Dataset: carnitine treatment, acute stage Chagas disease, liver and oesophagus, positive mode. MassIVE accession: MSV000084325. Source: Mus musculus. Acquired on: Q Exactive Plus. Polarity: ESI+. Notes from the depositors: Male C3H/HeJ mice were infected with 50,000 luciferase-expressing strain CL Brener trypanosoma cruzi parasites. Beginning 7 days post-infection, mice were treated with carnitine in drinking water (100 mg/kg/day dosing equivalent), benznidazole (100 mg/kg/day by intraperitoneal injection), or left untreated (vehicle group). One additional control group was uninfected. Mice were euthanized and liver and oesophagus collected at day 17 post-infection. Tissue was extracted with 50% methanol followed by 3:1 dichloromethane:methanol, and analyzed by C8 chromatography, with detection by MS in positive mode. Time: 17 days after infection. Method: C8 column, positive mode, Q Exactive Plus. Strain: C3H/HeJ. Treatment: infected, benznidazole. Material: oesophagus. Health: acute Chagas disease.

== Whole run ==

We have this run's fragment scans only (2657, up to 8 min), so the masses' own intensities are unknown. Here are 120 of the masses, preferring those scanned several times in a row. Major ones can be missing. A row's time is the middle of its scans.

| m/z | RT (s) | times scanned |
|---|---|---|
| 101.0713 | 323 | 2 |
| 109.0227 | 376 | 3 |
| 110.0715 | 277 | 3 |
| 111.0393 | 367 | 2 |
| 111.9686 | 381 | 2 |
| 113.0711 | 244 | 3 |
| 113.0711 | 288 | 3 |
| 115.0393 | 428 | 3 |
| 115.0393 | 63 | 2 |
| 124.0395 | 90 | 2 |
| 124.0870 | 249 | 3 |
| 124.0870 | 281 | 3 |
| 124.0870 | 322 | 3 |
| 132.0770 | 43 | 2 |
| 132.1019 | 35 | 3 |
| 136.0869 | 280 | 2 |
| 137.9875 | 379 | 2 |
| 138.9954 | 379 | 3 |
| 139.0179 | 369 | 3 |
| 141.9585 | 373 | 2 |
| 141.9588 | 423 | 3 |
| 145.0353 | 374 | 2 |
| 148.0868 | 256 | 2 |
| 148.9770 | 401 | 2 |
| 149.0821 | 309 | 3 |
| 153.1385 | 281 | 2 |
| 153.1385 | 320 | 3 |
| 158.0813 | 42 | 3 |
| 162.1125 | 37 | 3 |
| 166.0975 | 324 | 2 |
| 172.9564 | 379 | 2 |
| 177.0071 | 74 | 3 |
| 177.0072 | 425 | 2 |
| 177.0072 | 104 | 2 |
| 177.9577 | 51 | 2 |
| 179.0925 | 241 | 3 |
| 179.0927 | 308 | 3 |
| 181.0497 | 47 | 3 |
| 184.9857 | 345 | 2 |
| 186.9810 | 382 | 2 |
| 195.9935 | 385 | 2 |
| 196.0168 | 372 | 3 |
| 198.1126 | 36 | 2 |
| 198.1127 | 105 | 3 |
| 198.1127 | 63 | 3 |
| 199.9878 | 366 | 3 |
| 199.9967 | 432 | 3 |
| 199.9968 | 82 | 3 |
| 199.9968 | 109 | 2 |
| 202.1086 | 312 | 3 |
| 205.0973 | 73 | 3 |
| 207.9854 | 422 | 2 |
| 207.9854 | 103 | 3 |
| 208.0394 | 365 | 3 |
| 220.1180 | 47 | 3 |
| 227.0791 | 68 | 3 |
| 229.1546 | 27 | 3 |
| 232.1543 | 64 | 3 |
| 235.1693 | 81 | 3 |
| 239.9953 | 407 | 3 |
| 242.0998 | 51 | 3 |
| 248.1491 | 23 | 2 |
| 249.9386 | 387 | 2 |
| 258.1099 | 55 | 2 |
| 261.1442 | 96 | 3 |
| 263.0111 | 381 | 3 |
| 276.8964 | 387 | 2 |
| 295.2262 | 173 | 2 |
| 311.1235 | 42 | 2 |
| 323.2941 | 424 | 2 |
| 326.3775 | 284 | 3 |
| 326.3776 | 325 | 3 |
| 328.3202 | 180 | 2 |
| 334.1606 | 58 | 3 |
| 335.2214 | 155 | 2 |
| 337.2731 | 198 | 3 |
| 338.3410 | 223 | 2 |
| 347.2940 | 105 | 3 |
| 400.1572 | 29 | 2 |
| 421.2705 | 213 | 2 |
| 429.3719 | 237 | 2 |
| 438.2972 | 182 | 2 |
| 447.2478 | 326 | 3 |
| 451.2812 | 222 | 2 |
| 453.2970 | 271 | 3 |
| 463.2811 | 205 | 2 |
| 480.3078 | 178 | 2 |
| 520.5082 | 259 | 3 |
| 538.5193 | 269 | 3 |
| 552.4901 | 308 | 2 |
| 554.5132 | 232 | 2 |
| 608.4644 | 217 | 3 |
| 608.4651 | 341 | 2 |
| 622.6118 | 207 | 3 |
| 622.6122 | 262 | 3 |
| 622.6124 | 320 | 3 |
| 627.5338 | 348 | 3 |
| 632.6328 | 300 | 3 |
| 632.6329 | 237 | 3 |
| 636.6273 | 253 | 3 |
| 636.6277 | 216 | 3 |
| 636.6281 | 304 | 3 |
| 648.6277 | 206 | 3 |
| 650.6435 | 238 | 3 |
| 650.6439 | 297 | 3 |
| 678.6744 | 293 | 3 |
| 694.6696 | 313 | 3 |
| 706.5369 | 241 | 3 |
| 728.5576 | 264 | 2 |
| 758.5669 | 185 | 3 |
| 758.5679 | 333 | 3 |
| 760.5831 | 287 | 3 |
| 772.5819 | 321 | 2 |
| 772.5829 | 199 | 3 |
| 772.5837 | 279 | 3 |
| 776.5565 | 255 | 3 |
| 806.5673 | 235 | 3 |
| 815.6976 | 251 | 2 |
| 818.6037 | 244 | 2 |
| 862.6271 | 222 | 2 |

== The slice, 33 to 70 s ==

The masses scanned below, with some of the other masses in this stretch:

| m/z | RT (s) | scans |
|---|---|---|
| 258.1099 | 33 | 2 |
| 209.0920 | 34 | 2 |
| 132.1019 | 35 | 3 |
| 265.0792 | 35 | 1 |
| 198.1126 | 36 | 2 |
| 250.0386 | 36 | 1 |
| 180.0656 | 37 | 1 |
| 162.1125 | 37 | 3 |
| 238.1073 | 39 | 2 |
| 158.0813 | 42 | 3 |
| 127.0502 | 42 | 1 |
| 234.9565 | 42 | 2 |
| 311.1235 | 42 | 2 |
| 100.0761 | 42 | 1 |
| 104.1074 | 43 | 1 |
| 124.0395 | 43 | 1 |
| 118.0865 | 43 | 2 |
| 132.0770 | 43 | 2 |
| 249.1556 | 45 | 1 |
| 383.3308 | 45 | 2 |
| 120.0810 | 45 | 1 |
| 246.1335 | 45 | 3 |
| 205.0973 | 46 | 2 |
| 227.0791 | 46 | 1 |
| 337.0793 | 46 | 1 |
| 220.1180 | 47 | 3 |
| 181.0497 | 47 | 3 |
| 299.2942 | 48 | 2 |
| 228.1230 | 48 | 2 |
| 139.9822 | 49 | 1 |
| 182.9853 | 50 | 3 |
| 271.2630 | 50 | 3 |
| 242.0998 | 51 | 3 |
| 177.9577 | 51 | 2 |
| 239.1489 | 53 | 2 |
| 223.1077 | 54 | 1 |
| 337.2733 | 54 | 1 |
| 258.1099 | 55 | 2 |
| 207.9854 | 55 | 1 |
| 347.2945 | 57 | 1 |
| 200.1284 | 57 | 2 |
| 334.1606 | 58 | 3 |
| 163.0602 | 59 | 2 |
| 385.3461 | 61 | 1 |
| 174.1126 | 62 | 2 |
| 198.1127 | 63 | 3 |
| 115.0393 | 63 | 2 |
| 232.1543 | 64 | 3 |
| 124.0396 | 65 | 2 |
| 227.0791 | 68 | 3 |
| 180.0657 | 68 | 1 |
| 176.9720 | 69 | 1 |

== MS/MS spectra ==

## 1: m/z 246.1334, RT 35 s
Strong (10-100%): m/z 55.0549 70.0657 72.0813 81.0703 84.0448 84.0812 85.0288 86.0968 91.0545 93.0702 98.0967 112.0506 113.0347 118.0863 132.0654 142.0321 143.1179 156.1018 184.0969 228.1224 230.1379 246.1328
Composition C11H20NO5+; not identified further. Estimated probability 0.94. Likely class: Carboxylic acids and derivatives. A better scan would help confirm this.
Assigned peaks: 246.1328: C11H20NO5+ (precursor); 228.1224: C11H18NO4+; 184.0969: C9H14NO3+; 156.1018: C8H14NO2+; 132.0654: C5H10NO3+; 118.0863: C5H12NO2+; 98.0967: C6H12N+; 93.0702: C7H9+; 91.0545: C7H7+; 86.0968: C5H12N+; 85.0288: C4H5O2+; 84.0812: C5H10N+; 84.0448: C4H6NO+; 81.0703: C6H9+; 72.0813: C4H10N+; 70.0657: C4H8N+; 55.0549: C4H7+

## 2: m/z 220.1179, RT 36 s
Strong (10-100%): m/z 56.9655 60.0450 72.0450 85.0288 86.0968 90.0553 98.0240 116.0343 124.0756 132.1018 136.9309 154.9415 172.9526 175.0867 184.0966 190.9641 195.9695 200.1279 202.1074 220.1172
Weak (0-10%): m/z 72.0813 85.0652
Likely pantothenic acid, CC(C)(CO)C(O)C(=O)NCCC(=O)O (C9H17NO5, [M+H]+). Estimated probability 0.83.
Structure candidates for C9H17NO5 [M+H]+, most likely first: 83% pantothenic acid, CC(C)(CO)C(O)C(=O)NCCC(=O)O; 17% not listed
Assigned peaks: 220.1172: C9H18NO5+ (precursor); 202.1074: C9H16NO4+; 184.0966: C9H14NO3+; 132.1018: C6H14NO2+; 124.0756: C7H10NO+; 116.0343: C4H6NO3+ (*C(=O)NCCC(=O)O); 98.0240: C4H4NO2+; 90.0553: C3H8NO2+; 86.0968: C5H12N+; 85.0652: C5H9O+; 85.0288: C4H5O2+; 72.0813: C4H10N+; 72.0450: C3H6NO+; 60.0450: C2H6NO+

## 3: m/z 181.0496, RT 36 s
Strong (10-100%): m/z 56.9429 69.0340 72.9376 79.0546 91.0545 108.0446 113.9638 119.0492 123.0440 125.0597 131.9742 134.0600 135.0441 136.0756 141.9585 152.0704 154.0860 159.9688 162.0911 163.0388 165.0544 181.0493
Best ion formula, uncertain: C9H9O4+. The call may need more than this one scan. Much of the strong signal is not assigned to this ion.

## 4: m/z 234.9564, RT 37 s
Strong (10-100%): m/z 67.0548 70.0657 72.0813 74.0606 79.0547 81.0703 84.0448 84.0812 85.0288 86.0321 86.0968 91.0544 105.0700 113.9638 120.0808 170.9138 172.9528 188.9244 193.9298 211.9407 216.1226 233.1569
Likely inorganic or metal-containing ion. A better scan would help confirm this. Estimated probability 0.78.

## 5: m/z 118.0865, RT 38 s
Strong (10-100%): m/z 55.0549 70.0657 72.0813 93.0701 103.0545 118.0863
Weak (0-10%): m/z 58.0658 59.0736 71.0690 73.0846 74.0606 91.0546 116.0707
Composition C5H12NO2+; not identified further. Estimated probability 1.00. Likely class: Carboxylic acids and derivatives.
Assigned peaks: 118.0863: C5H12NO2+ (precursor); 74.0606: C3H8NO+; 72.0813: C4H10N+; 70.0657: C4H8N+; 58.0658: C3H8N+; 55.0549: C4H7+

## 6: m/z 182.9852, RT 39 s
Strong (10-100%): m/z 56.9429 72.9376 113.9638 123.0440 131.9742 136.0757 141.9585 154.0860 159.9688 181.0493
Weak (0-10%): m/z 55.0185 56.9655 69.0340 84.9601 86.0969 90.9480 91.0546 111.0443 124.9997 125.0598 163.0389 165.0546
Likely iron adduct ion: FeC5H7N2O2+. Estimated probability 0.76.

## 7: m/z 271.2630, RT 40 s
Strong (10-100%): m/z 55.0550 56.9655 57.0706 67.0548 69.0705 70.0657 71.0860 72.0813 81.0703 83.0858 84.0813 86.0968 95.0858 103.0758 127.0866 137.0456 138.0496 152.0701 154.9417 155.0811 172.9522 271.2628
By mass alone: 103.0758 C5H11O2+, 83.0858 C6H11+, 71.0860 C5H11+, 70.0657 C4H8N+, 69.0705 C5H9+, 67.0548 C5H7+, 57.0706 C4H9+, 55.0550 C4H7+. No confident formula. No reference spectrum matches.

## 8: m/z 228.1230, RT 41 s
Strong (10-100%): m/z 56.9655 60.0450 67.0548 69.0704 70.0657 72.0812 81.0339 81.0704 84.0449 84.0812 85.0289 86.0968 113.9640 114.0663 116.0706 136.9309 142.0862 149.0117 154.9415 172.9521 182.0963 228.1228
Best ion formula, uncertain: C11H18NO4+. A better scan would help confirm this. Estimated probability 0.88.
Assigned peaks: 228.1228: C11H18NO4+ (precursor); 142.0862: C7H12NO2+; 116.0706: C5H10NO2+; 86.0968: C5H12N+; 85.0289: C4H5O2+; 84.0812: C5H10N+; 84.0449: C4H6NO+; 81.0704: C6H9+; 81.0339: C5H5O+; 72.0812: C4H10N+; 70.0657: C4H8N+; 69.0704: C5H9+; 67.0548: C5H7+; 60.0450: C2H6NO+

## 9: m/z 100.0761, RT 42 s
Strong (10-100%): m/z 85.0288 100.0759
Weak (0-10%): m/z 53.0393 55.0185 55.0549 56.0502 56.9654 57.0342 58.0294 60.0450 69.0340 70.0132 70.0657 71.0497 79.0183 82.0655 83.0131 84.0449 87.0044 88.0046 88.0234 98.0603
Composition C5H10NO+; not identified further.

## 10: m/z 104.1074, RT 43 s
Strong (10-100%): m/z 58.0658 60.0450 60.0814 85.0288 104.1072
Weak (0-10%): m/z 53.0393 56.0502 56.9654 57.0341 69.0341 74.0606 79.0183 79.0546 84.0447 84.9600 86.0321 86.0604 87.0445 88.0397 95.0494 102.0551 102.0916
Best ion formula, uncertain: C5H14NO+. Estimated probability 0.83.
Assigned peaks: 104.1072: C5H14NO+ (precursor); 60.0814: C3H10N+; 60.0450: C2H6NO+; 58.0658: C3H8N+; 57.0341: C3H5O+; 56.0502: C3H6N+; 53.0393: C4H5+

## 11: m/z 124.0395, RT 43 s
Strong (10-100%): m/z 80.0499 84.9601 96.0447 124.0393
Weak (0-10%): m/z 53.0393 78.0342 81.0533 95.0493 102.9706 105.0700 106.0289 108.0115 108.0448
Composition C6H6NO2+; not identified further. Estimated probability 1.00.
Assigned peaks: 124.0393: C6H6NO2+ (precursor); 106.0289: C6H4NO+; 96.0447: C5H6NO+; 80.0499: C5H6N+; 78.0342: C5H4N+

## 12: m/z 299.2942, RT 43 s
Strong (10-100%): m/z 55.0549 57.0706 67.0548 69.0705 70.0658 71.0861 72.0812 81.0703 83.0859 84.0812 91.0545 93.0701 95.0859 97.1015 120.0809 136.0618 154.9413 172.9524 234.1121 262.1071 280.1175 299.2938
By mass alone: 97.1015 C7H13+, 95.0859 C7H11+, 93.0701 C7H9+, 91.0545 C7H7+, 84.0812 C5H10N+, 83.0859 C6H11+, 81.0703 C6H9+, 72.0812 C4H10N+, 71.0861 C5H11+, 70.0658 C4H8N+, 69.0705 C5H9+, 67.0548 C5H7+, 57.0706 C4H9+, 55.0549 C4H7+. No confident formula. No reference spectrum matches.

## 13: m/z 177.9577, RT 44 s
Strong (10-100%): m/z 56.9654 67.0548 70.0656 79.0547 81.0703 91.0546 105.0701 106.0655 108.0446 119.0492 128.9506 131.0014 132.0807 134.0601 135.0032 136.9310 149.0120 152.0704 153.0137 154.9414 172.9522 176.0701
Likely metal adduct ion. Estimated probability 0.64.

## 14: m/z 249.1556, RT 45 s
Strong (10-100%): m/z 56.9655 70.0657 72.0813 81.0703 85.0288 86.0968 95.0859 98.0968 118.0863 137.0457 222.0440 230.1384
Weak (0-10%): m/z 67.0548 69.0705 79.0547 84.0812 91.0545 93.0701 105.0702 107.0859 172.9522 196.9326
By mass alone: 118.0863 C5H12NO2+, 93.0701 C7H9+, 86.0968 C5H12N+, 84.0812 C5H10N+, 72.0813 C4H10N+, 70.0657 C4H8N+. No confident formula. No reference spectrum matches.

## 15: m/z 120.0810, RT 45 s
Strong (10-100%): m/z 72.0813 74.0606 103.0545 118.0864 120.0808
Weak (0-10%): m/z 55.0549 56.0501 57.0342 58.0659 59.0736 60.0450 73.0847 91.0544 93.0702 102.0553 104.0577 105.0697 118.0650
Composition C8H10N+; not identified further.

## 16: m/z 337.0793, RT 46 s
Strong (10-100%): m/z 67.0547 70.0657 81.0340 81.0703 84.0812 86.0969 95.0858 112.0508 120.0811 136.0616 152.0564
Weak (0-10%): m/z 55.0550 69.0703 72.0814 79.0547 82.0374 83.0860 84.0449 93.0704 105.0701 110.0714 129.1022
Best ion formula, uncertain: C11H18N2O8P+. The call may need more than this one scan. Estimated probability 0.57.
Structure candidates for C11H17N2O8P [M+H]+, most likely first: 27% COP(=O)(O)OC1CC(n2cc(C)c(=O)[nH]c2=O)OC1CO; 3% Cc1cn(C2CC(O)C(C)(OCP(=O)(O)O)O2)c(=O)[nH]c1=O; 3% COP(=O)(O)OCC1OC(n2cc(C)c(=O)[nH]c2=O)CC1O; 67% not listed
Assigned peaks: 152.0564: C4H10NO5+; 136.0616: C4H10NO4+; 129.1022: C6H13N2O+; 120.0811: C8H10N+; 95.0858: C7H11+; 93.0704: C7H9+; 86.0969: C5H12N+; 84.0812: C5H10N+; 84.0449: C4H6NO+; 83.0860: C6H11+; 81.0703: C6H9+; 81.0340: C5H5O+; 79.0547: C6H7+; 72.0814: C4H10N+; 70.0657: C4H8N+; 69.0703: C5H9+; 67.0547: C5H7+; 55.0550: C4H7+

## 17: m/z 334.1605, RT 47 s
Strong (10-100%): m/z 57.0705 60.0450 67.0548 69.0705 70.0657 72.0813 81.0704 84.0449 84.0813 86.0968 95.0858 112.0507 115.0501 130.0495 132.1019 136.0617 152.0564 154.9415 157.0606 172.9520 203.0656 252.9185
Likely formula C13H23N3O7 ([M+H]+, ion C13H24N3O7+). Estimated probability 0.97. Likely class: Polypeptides.
Structure candidates for C13H23N3O7 [M+H]+, most likely first: 28% Ser-Asp-Ile, CCC(C)C(NC(=O)C(CC(=O)O)NC(=O)C(N)CO)C(=O)O; 4% Ser-Asp-Leu, CC(C)CC(NC(=O)C(CC(=O)O)NC(=O)C(N)CO)C(=O)O; 68% not listed
Assigned peaks: 203.0656: C7H11N2O5+; 157.0606: C6H9N2O3+; 152.0564: C4H10NO5+; 136.0617: C4H10NO4+; 132.1019: C6H14NO2+; 130.0495: C5H8NO3+; 115.0501: C4H7N2O2+; 112.0507: C4H6N3O+; 95.0858: C7H11+; 86.0968: C5H12N+; 84.0813: C5H10N+; 84.0449: C4H6NO+; 81.0704: C6H9+; 72.0813: C4H10N+; 70.0657: C4H8N+; 69.0705: C5H9+; 67.0548: C5H7+; 60.0450: C2H6NO+; 57.0705: C4H9+

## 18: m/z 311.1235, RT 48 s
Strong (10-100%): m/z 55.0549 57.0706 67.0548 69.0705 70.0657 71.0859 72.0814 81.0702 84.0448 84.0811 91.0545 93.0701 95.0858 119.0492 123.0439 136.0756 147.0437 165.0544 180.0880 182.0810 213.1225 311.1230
Likely Glutamyltyrosine, NC(CCC(=O)NC(Cc1ccc(O)cc1)C(=O)O)C(=O)O (C14H18N2O6, [M+H]+). Estimated probability 0.89. Likely class: Carboxylic acids and derivatives.
Structure candidates for C14H18N2O6 [M+H]+, most likely first: 89% Glutamyltyrosine, NC(CCC(=O)NC(Cc1ccc(O)cc1)C(=O)O)C(=O)O; 11% not listed
Assigned peaks: 311.1230: C14H19N2O6+ (precursor); 182.0810: C9H12NO3+ (*NC(Cc1ccc(O)cc1)C(=O)O); 180.0880: C6H14NO5+; 165.0544: C9H9O3+ (*C(Cc1ccc(O)cc1)C(=O)O); 147.0437: C9H7O2+; 136.0756: C8H10NO+ tyrosine immonium; 123.0439: C7H7O2+; 119.0492: C8H7O+; 95.0858: C7H11+; 93.0701: C7H9+; 91.0545: C7H7+ benzyl/tropylium; 84.0811: C5H10N+; 84.0448: C4H6NO+; 81.0702: C6H9+; 72.0814: C4H10N+; 71.0859: C5H11+; 70.0657: C4H8N+; 69.0705: C5H9+; 67.0548: C5H7+; 57.0706: C4H9+; 55.0549: C4H7+

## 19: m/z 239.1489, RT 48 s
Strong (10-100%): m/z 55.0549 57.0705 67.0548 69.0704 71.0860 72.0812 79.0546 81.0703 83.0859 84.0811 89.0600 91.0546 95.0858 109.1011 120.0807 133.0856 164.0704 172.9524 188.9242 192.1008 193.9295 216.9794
By mass alone: 120.0807 C8H10N+, 89.0600 C4H9O2+, 84.0811 C5H10N+, 72.0812 C4H10N+, 71.0860 C5H11+, 69.0704 C5H9+, 67.0548 C5H7+, 57.0705 C4H9+, 55.0549 C4H7+. No confident formula. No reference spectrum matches.

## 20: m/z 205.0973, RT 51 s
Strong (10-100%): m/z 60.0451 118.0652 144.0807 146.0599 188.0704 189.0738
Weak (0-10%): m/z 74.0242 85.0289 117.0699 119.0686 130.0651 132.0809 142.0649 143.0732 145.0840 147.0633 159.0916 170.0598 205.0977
[M+H]+, C11H12N2O2, c1(CC(N)C(=O)O)c[nH]c2ccccc12, Tryptophan [level 2] Could also be O=C(O)CNCc1c[nH]c2ccccc12. Belongs to Organoheterocyclic compounds > Indoles and derivatives.
Assigned peaks: 205.0977: C11H13N2O2+ (precursor); 188.0704: C11H10NO2+; 170.0598: C11H8NO+; 159.0916: C10H11N2+; 146.0599: C9H8NO+; 144.0807: C10H10N+; 142.0649: C10H8N+; 132.0809: C9H10N+; 130.0651: C9H8N+; 118.0652: C8H8N+; 117.0699: C9H9+; 74.0242: C2H4NO2+

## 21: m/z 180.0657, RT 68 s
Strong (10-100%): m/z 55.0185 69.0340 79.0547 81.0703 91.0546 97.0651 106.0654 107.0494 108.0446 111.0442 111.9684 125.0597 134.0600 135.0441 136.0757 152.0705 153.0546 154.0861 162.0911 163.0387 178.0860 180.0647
Composition C9H10NO3+; not identified further. Estimated probability 1.00.
Assigned peaks: 180.0647: C9H10NO3+ (precursor); 163.0387: C9H7O3+; 153.0546: C8H9O3+; 152.0705: C8H10NO2+; 136.0757: C8H10NO+; 135.0441: C8H7O2+; 134.0600: C8H8NO+; 125.0597: C7H9O2+; 111.0442: C6H7O2+; 108.0446: C6H6NO+; 107.0494: C7H7O+; 106.0654: C7H8N+; 97.0651: C6H9O+; 91.0546: C7H7+; 81.0703: C6H9+; 79.0547: C6H7+; 69.0340: C4H5O+; 55.0185: C3H3O+

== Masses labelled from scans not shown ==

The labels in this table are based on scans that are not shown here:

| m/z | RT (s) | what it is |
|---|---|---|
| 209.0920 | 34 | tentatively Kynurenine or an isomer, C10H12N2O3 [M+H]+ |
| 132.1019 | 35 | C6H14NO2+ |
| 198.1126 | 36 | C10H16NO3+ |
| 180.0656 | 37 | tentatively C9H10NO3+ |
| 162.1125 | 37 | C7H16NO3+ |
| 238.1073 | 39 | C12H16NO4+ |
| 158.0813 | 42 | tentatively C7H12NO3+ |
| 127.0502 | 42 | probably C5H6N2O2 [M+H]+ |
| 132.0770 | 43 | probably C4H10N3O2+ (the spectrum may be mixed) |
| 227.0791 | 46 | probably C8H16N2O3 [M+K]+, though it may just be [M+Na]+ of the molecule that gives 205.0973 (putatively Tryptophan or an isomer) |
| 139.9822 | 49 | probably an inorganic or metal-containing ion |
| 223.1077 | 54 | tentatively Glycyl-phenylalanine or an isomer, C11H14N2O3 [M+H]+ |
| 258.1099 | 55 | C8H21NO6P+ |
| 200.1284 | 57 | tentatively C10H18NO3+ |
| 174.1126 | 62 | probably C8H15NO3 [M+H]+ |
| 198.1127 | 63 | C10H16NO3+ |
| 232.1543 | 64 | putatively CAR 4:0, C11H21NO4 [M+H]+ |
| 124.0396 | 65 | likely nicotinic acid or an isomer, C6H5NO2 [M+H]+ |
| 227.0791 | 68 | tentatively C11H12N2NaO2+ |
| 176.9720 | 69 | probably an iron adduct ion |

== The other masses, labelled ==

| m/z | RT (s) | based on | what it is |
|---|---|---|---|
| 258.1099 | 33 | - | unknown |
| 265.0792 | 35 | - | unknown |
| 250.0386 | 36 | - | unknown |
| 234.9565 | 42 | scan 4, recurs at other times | probably an inorganic or metal-containing ion (perhaps background, or a peak's tail) |
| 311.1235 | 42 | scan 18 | likely Glutamyltyrosine, C14H18N2O6 [M+H]+ |
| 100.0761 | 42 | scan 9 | probably C5H10NO+ |
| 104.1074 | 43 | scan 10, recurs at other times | tentatively C5H14NO+ (perhaps background, or a peak's tail) |
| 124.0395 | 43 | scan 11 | C6H6NO2+ |
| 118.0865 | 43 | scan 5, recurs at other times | C5H12NO2+ (perhaps background, or a peak's tail) |
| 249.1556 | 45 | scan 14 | unknown |
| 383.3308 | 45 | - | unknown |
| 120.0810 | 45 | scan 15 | probably C8H10N+ |
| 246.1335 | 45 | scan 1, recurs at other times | probably C11H20NO5+ (perhaps background, or a peak's tail) |
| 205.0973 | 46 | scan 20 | putatively Tryptophan or an isomer, C11H12N2O2 [M+H]+ |
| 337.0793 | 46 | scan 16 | tentatively C11H18N2O8P+ |
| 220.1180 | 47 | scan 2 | likely pantothenic acid, C9H17NO5 [M+H]+ |
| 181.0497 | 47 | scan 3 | tentatively C9H9O4+ (the spectrum may be mixed) |
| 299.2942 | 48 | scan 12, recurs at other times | unknown (perhaps background, or a peak's tail) |
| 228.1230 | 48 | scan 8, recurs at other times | tentatively C11H18NO4+ (perhaps background, or a peak's tail) |
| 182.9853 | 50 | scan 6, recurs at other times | probably an iron adduct ion (perhaps background, or a peak's tail) |
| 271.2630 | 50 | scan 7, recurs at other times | unknown (perhaps background, or a peak's tail) |
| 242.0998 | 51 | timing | probably [M+Na]+ of the molecule that gives 220.1180 (likely pantothenic acid) |
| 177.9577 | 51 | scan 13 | probably a metal adduct ion |
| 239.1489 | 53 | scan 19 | unknown |
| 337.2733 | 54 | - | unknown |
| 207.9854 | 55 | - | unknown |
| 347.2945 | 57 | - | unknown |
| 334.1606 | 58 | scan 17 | probably C13H23N3O7 [M+H]+ |
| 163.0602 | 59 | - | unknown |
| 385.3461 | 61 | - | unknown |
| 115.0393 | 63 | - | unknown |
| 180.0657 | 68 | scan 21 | C9H10NO3+ |

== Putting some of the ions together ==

- At 47 s, 2 masses probably come from one molecule, likely pantothenic acid (C9H17NO5): 220.1180 [M+H]+ and 242.0998 [M+Na]+.